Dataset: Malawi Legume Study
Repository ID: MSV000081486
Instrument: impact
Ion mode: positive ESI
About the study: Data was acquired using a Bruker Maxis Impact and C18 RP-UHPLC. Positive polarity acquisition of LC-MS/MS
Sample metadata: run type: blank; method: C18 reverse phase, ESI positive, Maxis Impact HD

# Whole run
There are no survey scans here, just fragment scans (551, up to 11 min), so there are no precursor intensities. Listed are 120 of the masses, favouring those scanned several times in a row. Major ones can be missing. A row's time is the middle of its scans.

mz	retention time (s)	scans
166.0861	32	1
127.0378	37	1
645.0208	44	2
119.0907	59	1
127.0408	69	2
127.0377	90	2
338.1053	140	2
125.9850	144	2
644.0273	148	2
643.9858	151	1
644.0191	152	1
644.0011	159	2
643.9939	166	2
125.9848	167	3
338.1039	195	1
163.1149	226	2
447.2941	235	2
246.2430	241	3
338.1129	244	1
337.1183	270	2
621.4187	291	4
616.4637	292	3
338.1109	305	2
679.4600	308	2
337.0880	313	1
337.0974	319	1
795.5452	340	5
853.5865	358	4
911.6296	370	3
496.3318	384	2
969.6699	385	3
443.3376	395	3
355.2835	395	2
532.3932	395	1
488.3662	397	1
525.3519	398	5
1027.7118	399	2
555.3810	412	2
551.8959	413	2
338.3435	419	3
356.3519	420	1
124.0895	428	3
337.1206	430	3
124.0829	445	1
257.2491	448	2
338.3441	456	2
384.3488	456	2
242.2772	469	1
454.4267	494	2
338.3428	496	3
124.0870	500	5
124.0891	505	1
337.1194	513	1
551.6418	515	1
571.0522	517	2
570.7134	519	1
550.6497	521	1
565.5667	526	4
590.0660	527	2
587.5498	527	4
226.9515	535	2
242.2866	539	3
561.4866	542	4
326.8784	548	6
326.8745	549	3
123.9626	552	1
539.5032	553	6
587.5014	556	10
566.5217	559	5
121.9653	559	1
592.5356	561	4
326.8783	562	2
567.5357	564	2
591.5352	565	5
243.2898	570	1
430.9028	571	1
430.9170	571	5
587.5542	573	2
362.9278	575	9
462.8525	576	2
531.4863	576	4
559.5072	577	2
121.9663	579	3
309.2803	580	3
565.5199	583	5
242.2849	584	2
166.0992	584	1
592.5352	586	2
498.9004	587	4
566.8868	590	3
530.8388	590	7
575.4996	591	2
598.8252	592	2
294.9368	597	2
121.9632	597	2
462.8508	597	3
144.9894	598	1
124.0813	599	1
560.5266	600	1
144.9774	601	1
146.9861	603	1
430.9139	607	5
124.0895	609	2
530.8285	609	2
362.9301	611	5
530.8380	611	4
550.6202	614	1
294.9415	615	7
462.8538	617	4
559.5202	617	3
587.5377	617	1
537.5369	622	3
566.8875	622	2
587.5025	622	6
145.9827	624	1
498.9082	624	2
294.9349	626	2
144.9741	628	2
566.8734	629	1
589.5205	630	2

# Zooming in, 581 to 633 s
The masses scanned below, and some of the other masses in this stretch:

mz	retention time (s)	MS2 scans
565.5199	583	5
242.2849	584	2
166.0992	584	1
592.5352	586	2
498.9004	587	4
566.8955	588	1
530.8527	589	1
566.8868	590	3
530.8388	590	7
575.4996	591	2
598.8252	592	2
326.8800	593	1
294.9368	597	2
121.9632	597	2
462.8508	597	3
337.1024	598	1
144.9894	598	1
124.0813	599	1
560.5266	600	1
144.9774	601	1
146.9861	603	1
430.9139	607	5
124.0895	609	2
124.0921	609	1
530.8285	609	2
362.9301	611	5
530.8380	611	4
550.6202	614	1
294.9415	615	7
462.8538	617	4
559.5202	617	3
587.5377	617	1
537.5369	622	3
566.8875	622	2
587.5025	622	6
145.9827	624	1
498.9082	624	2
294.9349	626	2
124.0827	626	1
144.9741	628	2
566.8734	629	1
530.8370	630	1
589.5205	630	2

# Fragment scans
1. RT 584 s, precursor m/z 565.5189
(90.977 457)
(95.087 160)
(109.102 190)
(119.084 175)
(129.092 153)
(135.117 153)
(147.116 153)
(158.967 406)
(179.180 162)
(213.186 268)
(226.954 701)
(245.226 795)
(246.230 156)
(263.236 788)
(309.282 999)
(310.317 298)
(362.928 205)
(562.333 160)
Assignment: Tentative composition C36H69O4+. Some main peaks are unassigned, so the spectrum may be mixed.

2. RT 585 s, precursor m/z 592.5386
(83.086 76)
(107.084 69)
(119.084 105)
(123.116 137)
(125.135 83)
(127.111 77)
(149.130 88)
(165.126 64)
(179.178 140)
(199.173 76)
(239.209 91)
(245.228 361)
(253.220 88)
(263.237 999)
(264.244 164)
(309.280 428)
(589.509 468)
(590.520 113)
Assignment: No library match. Formula: undetermined.

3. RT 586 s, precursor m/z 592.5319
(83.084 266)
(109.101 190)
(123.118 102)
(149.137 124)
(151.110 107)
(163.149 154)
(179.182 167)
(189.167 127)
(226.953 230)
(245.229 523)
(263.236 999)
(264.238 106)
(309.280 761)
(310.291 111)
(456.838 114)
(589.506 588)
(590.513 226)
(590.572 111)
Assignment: Tentative composition C37H70NO4+.

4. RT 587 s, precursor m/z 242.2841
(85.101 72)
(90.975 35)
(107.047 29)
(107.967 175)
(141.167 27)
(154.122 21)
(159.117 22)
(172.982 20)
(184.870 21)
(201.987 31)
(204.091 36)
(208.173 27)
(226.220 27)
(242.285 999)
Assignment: Tentative composition C16H36N+.

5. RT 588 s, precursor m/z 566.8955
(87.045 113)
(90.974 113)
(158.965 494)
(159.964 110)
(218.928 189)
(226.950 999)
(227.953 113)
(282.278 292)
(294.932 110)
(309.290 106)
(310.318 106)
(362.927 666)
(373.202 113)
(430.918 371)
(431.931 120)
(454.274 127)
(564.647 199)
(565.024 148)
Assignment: Likely inorganic or metal-containing ion. A better scan would help confirm this.

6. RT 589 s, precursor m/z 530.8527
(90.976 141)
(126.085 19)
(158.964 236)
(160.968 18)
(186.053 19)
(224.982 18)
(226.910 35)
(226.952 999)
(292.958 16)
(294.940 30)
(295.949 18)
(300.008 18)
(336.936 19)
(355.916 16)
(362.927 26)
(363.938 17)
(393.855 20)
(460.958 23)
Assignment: Likely inorganic or metal-containing ion.

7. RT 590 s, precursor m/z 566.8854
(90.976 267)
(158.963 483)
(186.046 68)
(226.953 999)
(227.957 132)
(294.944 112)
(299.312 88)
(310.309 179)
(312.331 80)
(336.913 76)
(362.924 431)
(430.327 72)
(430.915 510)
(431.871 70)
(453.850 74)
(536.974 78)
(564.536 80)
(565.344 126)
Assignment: Likely salt cluster ion.

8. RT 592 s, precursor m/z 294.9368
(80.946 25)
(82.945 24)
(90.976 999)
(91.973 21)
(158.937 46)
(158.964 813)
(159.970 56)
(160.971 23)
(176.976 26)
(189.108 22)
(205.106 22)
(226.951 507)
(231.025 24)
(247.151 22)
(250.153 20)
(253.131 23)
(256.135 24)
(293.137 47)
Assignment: Likely salt cluster ion.

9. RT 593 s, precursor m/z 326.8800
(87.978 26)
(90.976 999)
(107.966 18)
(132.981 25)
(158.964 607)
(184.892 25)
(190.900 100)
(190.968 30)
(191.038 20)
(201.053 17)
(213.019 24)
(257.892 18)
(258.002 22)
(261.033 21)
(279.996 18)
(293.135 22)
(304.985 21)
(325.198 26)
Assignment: Likely inorganic or metal-containing ion. A better scan would help confirm this.

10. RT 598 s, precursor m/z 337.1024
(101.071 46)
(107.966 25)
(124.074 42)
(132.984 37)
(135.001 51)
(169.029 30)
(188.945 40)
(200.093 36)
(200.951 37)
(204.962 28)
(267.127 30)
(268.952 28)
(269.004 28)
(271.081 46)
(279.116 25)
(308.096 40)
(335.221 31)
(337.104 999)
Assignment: Tentative composition C18H18NaO5+. A better scan would help confirm this.

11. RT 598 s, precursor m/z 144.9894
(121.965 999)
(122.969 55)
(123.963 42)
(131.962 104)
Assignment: Likely inorganic or metal-containing ion.

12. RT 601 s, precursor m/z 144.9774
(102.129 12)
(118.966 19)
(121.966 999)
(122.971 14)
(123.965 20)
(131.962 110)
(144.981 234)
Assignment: Likely inorganic or metal-containing ion.

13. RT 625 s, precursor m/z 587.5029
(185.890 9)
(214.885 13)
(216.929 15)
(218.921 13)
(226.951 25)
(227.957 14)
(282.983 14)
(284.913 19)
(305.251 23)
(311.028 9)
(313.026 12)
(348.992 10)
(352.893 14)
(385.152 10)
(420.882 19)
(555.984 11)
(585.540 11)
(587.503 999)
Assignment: Tentative composition C36H68NaO4+. Another ion of the same compound would help confirm this.

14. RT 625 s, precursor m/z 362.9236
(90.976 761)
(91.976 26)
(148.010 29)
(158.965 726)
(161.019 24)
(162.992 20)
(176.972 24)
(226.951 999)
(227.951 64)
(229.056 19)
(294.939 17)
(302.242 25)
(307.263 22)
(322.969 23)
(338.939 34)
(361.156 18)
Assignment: Likely salt cluster ion.

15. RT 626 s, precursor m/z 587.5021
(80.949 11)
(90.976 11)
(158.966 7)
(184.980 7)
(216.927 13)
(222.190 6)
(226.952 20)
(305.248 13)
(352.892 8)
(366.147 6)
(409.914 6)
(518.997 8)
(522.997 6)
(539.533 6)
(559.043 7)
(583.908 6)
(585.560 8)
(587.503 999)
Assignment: Tentative composition C36H68NaO4+. Another ion of the same compound would help confirm this.

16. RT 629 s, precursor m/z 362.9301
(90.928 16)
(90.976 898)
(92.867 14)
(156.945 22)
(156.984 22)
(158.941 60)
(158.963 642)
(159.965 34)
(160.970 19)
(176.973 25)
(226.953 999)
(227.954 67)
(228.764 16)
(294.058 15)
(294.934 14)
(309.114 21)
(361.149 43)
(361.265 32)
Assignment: Likely salt cluster ion.

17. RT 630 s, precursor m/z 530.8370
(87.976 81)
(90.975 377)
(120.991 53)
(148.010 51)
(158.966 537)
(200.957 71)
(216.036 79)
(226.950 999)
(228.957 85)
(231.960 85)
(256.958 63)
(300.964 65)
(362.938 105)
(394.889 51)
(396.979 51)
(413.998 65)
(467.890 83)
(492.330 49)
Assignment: Likely inorganic or metal-containing ion.

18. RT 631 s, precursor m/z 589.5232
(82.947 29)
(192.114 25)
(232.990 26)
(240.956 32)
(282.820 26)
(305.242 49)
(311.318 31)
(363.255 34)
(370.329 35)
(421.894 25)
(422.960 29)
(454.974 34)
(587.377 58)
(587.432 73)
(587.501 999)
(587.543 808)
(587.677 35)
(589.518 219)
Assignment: Tentative composition C38H69O4+. A better scan would help confirm this.

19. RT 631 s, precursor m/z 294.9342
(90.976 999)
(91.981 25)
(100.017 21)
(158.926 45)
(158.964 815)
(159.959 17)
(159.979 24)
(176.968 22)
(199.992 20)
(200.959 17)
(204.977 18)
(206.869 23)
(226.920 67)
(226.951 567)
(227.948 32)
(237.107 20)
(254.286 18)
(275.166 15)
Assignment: Likely inorganic or metal-containing ion.

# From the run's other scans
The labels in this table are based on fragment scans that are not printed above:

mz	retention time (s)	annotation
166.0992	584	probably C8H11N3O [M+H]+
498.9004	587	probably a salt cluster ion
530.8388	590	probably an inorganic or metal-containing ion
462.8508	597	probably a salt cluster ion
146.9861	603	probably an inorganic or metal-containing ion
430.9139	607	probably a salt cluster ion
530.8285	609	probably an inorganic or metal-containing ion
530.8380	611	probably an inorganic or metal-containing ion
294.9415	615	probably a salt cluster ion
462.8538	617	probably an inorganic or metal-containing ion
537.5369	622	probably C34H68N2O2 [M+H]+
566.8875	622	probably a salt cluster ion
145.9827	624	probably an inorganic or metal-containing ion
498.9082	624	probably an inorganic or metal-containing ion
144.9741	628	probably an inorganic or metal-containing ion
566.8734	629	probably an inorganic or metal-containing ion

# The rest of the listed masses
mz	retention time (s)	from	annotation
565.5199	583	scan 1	tentatively C36H69O4+ (the spectrum may be mixed)
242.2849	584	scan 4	tentatively C16H36N+
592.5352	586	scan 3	tentatively C37H70NO4+
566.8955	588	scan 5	probably an inorganic or metal-containing ion
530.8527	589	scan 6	probably an inorganic or metal-containing ion
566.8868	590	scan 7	probably a salt cluster ion
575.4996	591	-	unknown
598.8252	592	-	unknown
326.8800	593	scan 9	probably an inorganic or metal-containing ion
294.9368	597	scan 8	probably a salt cluster ion
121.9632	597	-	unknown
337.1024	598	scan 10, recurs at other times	tentatively C18H18NaO5+ (perhaps background, or a peak's tail)
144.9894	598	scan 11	probably an inorganic or metal-containing ion
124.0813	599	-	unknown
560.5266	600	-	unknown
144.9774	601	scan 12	probably an inorganic or metal-containing ion
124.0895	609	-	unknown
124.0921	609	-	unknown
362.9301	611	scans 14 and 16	probably a salt cluster ion
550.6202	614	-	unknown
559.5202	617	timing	probably [M+Na]+ of the molecule that gives 537.5369 (C34H68N2O2)
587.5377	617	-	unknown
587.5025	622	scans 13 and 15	tentatively C36H68NaO4+
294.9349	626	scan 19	probably an inorganic or metal-containing ion
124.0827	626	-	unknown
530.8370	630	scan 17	probably an inorganic or metal-containing ion
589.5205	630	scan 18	tentatively C38H69O4+

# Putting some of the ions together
- At 622 s, 2 masses probably come from one molecule, C34H68N2O2: 537.5369 [M+H]+ and 559.5202 [M+Na]+.